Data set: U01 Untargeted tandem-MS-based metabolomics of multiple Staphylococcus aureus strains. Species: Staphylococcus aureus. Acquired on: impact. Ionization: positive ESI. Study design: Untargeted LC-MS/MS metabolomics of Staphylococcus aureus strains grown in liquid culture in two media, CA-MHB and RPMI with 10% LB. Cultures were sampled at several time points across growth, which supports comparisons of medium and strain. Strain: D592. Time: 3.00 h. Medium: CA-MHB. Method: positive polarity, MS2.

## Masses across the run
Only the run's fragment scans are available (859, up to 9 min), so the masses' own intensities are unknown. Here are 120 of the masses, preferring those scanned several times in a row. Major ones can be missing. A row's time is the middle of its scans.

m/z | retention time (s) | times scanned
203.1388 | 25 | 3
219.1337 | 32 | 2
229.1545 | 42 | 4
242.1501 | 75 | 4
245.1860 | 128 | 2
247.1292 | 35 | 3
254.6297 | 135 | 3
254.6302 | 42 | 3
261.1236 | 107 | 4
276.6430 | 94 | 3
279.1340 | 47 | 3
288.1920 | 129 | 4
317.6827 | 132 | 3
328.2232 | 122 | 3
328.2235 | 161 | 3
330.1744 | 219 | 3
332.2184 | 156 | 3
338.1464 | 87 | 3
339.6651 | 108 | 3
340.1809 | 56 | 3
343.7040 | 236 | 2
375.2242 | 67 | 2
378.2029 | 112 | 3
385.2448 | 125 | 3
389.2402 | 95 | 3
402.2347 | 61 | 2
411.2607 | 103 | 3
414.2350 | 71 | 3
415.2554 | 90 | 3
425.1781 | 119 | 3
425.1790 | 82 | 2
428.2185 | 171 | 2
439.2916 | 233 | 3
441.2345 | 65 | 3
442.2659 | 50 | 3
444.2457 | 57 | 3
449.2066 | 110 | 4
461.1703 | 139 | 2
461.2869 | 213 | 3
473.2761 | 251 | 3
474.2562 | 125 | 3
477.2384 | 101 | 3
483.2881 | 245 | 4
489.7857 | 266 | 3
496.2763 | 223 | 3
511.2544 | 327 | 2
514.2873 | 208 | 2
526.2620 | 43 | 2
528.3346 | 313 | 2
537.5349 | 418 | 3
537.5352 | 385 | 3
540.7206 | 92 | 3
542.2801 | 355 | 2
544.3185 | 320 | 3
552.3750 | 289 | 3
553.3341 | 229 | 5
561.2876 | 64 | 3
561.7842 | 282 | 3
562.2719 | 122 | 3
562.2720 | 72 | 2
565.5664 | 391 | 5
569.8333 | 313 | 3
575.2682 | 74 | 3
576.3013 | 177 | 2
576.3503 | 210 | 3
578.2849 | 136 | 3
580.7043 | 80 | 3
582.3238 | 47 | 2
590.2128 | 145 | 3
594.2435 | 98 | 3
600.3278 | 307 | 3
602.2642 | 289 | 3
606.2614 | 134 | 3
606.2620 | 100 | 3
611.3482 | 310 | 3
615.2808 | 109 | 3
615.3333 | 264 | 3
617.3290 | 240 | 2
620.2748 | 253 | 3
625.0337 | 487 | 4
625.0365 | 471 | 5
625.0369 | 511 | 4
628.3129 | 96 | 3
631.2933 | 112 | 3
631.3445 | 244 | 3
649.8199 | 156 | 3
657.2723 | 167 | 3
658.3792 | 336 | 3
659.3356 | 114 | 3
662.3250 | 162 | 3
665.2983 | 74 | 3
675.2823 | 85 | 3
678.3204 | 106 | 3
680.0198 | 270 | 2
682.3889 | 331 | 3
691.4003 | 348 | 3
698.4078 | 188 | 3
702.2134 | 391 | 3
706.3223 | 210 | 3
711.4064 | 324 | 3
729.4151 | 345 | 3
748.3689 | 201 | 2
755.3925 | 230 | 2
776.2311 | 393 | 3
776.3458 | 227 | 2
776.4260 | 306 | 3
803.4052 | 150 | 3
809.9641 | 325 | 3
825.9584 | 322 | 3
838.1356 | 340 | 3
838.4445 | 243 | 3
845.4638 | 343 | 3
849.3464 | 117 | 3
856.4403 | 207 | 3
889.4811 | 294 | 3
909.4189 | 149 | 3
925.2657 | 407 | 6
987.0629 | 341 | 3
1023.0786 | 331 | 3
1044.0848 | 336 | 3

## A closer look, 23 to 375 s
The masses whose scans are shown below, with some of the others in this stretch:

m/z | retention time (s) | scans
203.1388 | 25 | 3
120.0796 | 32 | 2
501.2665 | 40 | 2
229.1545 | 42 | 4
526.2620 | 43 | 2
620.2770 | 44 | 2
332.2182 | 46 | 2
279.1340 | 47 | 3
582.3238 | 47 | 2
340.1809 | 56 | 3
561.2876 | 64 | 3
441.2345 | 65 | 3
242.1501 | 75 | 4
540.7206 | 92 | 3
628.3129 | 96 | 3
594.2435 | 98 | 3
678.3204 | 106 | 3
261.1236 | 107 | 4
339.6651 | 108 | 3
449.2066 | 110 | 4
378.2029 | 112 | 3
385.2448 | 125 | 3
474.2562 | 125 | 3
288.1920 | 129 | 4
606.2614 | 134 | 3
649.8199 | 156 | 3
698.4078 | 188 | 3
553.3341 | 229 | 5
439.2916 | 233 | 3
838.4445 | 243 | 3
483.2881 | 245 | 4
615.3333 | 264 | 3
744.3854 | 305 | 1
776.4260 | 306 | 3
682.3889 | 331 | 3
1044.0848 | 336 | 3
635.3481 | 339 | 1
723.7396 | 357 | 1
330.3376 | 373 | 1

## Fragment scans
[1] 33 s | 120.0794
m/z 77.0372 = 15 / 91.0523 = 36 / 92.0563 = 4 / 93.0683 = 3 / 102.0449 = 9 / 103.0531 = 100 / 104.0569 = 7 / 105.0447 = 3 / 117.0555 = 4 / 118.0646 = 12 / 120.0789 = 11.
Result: Composition C8H10N+; not identified further. Confidence 1.00.
Peak assignments:
- 120.0789: precursor
- 103.0531: C8H7+
- 77.0372: C6H5+

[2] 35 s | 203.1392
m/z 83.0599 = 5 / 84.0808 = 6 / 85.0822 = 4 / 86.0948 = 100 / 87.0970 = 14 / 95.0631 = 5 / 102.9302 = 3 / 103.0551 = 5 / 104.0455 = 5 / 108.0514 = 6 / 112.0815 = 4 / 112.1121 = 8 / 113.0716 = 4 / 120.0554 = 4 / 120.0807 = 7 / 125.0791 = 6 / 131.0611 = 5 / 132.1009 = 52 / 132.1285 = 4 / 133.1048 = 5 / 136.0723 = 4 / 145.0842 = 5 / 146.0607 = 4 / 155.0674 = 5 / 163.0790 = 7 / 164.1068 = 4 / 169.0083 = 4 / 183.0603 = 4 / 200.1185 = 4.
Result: Ion C9H19N2O3+, likely [M+H]+ of C9H18N2O3; structure open. Confidence 0.91. Class: Carboxylic acids and derivatives.
Peak assignments:
- 145.0842: C7H13O3+
- 132.1009: C6H14NO2+
- 120.0807: C8H10N+
- 113.0716: C5H9N2O+
- 112.1121: C7H14N+
- 103.0551: C8H7+
- 86.0948: C5H12N+
- 84.0808: C5H10N+
- 83.0599: C4H7N2+
Ranked candidates for C9H18N2O3 [M+H]+:
- Ala-Leu, CC(C)CC(NC(=O)C(C)N)C(=O)O 0.49
- Ala-Ile, CCC(C)C(NC(=O)C(C)N)C(=O)O 0.10
- something else 0.41

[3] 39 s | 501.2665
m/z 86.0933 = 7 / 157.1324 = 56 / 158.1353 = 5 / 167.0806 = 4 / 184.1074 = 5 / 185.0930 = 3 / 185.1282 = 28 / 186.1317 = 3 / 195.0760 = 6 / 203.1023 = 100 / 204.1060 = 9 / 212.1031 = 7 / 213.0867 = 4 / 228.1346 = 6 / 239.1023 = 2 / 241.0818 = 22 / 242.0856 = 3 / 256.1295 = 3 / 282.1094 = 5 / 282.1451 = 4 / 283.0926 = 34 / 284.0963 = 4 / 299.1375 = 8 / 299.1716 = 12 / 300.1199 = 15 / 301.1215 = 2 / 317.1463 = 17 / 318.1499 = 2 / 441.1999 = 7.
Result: Ion C21H37N6O8+, likely [M+H]+ of C21H36N6O8; structure open. Confidence 0.99. Class: Polypeptides.
Peak assignments:
- 317.1463: C12H21N4O6+
- 283.0926: C12H15N2O6+
- 195.0760: C9H11N2O3+
- 185.1282: C9H17N2O2+
- 184.1074: C8H14N3O2+
- 167.0806: C8H11N2O2+
- 157.1324: C8H17N2O+
Ranked candidates for C21H36N6O8 [M+H]+:
- CC(C)CC(NC(=O)C(C)N)C(=O)NC(CC(N)=O)C(=O)N1CCCC1C(=O)NC(CO)C(=O)O (in silico) 0.07
- CCC(C)C(NC(=O)C(C)N)C(=O)NC(CC(N)=O)C(=O)N1CCCC1C(=O)NC(CO)C(=O)O (in silico) 0.04
- something else 0.89

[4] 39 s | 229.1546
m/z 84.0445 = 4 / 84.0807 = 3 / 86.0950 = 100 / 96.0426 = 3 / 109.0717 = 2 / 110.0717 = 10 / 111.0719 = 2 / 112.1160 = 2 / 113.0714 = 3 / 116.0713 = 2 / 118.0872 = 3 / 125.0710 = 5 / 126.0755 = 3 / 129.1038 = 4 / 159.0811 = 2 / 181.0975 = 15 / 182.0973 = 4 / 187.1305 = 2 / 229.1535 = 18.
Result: Composition C11H21N2O3+; not identified further. Confidence 1.00. Class: Carboxylic acids and derivatives. May be an in-source fragment.
Peak assignments:
- 229.1535: precursor
- 181.0975: C9H13N2O2+
- 125.0710: C6H9N2O+
- 86.0950: C5H12N+
- 84.0445: C4H6NO+

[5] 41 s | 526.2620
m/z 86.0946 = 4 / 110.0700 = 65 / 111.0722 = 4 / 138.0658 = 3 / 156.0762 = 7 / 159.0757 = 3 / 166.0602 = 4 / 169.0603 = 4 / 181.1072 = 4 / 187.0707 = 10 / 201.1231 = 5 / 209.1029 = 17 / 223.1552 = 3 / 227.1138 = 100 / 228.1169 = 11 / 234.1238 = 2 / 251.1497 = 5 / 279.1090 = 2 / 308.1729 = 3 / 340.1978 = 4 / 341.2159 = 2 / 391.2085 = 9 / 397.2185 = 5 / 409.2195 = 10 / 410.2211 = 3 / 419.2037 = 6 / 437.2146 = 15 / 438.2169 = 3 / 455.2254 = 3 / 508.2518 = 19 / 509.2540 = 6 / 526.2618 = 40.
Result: Ion C22H36N7O8+, likely [M+H]+ of C22H35N7O8; structure open. Confidence 0.95. Class: Polypeptides.
Peak assignments:
- 526.2618: precursor
- 508.2518: C22H34N7O7+
- 419.2037: C19H27N6O5+
- 409.2195: C18H29N6O5+
- 397.2185: C17H29N6O5+
- 227.1138: C9H15N4O3+
- 209.1029: C9H13N4O2+
- 201.1231: C9H17N2O3+
- 169.0603: C7H9N2O3+
- 156.0762: C6H10N3O2+
- 110.0700: C5H8N3+
Ranked candidates for C22H35N7O8 [M+H]+:
- CCC(C)C(NC(=O)CNC(=O)C(N)CCC(=O)O)C(=O)NC(Cc1cnc[nH]1)C(=O)NC(C)C(=O)O (in silico) 0.14
- CC(C)CC(NC(=O)CNC(=O)C(N)CCC(=O)O)C(=O)NC(Cc1cnc[nH]1)C(=O)NC(C)C(=O)O 0.08
- something else 0.78

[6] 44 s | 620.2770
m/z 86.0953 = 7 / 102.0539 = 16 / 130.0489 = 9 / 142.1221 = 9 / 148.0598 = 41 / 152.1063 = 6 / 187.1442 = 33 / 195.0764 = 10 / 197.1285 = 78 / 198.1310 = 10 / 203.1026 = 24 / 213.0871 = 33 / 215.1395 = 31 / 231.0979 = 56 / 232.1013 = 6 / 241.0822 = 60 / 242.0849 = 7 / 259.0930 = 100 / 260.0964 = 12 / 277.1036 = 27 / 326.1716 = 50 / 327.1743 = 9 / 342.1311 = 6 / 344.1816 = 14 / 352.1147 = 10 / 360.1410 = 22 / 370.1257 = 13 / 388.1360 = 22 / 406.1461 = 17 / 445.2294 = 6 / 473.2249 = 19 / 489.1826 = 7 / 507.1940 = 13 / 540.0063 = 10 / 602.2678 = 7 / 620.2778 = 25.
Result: Ion C25H42N5O13+, likely [M+H]+ of C25H41N5O13; structure open. Confidence 0.99. Class: Polypeptides.
Peak assignments:
- 620.2778: precursor
- 602.2678: C25H40N5O12+
- 406.1461: C15H24N3O10+
- 388.1360: C15H22N3O9+
- 370.1257: C15H20N3O8+
- 360.1410: C14H22N3O8+
- 352.1147: C15H18N3O7+
- 241.0822: C10H13N2O5+
- 231.0979: C9H15N2O5+
- 215.1395: C10H19N2O3+
- 213.0871: C9H13N2O4+
- 203.1026: C8H15N2O4+
- 197.1285: C10H17N2O2+
- 195.0764: C9H11N2O3+
- 187.1442: C9H19N2O2+
- 152.1063: C9H14NO+
- 142.1221: C8H16NO+
- 130.0489: C5H8NO3+
- 102.0539: C4H8NO2+
- 86.0953: C5H12N+

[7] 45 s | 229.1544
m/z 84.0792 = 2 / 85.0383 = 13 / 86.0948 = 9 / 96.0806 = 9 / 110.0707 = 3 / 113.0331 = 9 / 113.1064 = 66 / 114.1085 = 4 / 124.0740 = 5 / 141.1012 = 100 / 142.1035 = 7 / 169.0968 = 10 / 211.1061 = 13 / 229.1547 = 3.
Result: Ion C11H21N2O3+, likely [M+H]+ of C11H20N2O3; structure open. Confidence 0.99. Class: Carboxylic acids and derivatives.
Peak assignments:
- 229.1547: precursor
- 169.0968: C8H13N2O2+
- 141.1012: C7H13N2O+
- 124.0740: C7H10NO+
- 113.1064: C6H13N2+
- 113.0331: C4H5N2O2+
- 96.0806: C6H10N+
- 86.0948: C5H12N+
- 85.0383: C3H5N2O+

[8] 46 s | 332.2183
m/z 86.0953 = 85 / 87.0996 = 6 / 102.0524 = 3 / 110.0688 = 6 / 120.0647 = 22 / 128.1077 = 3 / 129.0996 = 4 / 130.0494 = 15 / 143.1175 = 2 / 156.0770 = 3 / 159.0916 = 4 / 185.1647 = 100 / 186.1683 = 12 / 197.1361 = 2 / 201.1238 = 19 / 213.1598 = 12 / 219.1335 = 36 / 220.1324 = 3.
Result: Ion C15H30N3O5+, likely [M+H]+ of C15H29N3O5; structure open. Confidence 0.95. Class: Polypeptides.
Peak assignments:
- 219.1335: C9H19N2O4+
- 213.1598: C11H21N2O2+
- 201.1238: C9H17N2O3+
- 185.1647: C10H21N2O+
- 130.0494: C5H8NO3+
- 120.0647: C4H10NO3+
- 86.0953: C5H12N+
Ranked candidates for C15H29N3O5 [M+H]+:
- Ile-Val-Thr, CCC(C)C(N)C(=O)NC(C(=O)NC(C(=O)O)C(C)O)C(C)C 0.26
- Leu-Val-Thr, CC(C)CC(N)C(=O)NC(C(=O)NC(C(=O)O)C(C)O)C(C)C 0.21
- something else 0.53

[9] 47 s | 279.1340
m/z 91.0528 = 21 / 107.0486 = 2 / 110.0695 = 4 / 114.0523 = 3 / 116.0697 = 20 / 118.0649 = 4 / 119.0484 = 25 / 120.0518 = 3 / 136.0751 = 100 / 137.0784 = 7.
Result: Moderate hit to tyrosyl-proline, NC(Cc1ccc(O)cc1)C(=O)N1CCCC1C(=O)O; C14H18N2O4 as [M+H]+. The formula is firmer than the structure. (Carboxylic acids and derivatives).
Peak assignments:
- 136.0751: C8H10NO+
- 119.0484: C8H7O+
- 118.0649: C8H8N+
- 116.0697: C5H10NO2+
- 91.0528: C7H7+

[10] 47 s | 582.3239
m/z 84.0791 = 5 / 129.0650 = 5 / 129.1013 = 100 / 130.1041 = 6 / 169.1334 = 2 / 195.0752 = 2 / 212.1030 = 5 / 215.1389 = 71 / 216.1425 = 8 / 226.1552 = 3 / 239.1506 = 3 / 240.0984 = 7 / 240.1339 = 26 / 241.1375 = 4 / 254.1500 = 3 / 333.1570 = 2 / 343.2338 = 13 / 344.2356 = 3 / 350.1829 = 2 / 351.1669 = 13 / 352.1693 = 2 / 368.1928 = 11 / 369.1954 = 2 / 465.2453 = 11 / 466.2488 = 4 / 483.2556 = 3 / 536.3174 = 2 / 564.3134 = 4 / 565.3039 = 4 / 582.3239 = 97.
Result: Ion C26H44N7O8+, likely [M+H]+ of C26H43N7O8; structure open. Confidence 0.97. Class: Polypeptides.
Peak assignments:
- 582.3239: precursor
- 368.1928: C16H26N5O5+
- 351.1669: C16H23N4O5+
- 240.1339: C11H18N3O3+
- 215.1389: C10H19N2O3+
- 212.1030: C9H14N3O3+
- 129.1013: C6H13N2O+
- 129.0650: C5H9N2O2+
- 84.0791: C5H10N+

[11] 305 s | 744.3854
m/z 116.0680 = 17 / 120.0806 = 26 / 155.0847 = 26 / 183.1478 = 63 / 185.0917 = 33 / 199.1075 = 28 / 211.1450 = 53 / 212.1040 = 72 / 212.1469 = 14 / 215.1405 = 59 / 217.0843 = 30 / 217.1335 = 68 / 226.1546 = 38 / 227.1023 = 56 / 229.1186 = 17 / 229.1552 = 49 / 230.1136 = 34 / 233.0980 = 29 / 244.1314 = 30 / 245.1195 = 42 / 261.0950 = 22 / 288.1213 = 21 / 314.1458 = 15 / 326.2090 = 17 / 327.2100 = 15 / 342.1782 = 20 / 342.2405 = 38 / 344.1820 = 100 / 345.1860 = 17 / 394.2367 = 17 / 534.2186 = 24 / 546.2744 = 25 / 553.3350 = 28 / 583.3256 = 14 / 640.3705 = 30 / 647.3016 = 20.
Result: By mass alone: 155.0847 C12H11+, 120.0806 C8H10N+. Possible markers: 120.0806 (phenylalanine immonium).

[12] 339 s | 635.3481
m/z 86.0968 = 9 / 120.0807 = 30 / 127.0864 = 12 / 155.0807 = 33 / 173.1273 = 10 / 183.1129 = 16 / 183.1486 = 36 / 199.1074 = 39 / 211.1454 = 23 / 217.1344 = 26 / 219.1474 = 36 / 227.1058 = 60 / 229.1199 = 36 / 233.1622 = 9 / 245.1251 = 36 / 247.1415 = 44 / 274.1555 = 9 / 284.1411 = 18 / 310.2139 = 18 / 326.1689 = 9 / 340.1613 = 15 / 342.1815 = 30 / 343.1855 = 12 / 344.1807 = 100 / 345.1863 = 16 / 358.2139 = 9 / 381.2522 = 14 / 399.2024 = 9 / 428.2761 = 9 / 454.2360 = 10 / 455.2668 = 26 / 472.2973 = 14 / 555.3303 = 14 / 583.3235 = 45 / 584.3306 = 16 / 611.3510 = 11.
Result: By mass alone: 120.0807 C8H10N+, 86.0968 C5H12N+. Possible markers: 120.0807 (phenylalanine immonium).

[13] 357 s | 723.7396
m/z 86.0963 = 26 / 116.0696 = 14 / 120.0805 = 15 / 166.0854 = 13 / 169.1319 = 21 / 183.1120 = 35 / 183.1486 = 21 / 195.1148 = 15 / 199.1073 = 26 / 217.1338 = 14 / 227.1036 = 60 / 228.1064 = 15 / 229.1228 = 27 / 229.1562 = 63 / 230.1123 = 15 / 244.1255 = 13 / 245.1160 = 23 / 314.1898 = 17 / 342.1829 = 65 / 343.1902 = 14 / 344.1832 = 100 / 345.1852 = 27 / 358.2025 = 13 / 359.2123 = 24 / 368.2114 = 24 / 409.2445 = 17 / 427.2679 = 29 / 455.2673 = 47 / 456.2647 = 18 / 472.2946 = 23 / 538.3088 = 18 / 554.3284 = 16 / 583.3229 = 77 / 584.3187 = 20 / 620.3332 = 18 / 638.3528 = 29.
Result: By mass alone: 120.0805 C8H10N+, 116.0696 C5H10NO2+, 86.0963 C5H12N+. Possible markers: 86.0963 (leucine or isoleucine immonium).

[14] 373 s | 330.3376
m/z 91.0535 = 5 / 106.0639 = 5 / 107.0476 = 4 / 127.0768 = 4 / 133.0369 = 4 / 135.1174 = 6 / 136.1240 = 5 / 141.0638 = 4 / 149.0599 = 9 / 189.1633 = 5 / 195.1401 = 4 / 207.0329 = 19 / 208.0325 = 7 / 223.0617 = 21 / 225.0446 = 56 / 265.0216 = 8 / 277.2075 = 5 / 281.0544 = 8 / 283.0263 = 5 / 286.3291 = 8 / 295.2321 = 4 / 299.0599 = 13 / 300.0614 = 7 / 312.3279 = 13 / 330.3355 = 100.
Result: Neutral losses: H2O to 312.3279.

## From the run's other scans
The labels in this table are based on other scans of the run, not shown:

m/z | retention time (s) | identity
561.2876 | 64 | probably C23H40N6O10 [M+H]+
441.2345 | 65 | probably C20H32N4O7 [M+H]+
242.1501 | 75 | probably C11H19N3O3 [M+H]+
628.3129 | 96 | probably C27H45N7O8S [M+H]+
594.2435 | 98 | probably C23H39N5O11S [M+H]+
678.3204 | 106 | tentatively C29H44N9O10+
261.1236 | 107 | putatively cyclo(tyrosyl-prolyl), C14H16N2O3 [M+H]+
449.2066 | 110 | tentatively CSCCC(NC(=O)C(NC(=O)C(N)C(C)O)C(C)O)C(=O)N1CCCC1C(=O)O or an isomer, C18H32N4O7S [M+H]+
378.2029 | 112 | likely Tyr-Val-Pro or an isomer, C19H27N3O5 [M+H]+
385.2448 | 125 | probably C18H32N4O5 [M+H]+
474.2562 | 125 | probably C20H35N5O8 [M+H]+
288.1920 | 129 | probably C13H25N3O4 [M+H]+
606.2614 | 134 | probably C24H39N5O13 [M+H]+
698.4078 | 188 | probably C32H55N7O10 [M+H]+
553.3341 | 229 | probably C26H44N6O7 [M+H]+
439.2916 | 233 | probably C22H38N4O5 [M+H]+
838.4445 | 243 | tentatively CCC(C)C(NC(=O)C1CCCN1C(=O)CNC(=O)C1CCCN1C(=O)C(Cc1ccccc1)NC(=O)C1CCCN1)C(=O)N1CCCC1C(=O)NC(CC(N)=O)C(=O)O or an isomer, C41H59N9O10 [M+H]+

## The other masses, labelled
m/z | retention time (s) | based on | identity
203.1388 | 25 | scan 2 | probably C9H18N2O3 [M+H]+
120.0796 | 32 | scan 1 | C8H10N+
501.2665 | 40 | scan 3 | probably C21H36N6O8 [M+H]+
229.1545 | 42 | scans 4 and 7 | probably C11H20N2O3 [M+H]+
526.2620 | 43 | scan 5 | probably C22H35N7O8 [M+H]+
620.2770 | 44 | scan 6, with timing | probably C25H41N5O13 [M+H]+, though it may just be [M+K]+ of the molecule that gives 582.3238 (C26H43N7O8)
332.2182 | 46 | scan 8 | probably C15H29N3O5 [M+H]+
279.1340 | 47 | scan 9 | tentatively tyrosyl-proline or an isomer, C14H18N2O4 [M+H]+
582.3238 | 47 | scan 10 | probably C26H43N7O8 [M+H]+
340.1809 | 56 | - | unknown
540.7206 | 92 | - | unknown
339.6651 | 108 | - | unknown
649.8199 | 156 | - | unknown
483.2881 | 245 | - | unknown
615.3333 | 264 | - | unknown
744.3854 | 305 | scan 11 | unknown
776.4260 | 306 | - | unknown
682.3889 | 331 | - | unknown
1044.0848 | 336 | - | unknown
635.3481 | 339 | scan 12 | unknown
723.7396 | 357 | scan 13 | unknown
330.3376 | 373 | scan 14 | unknown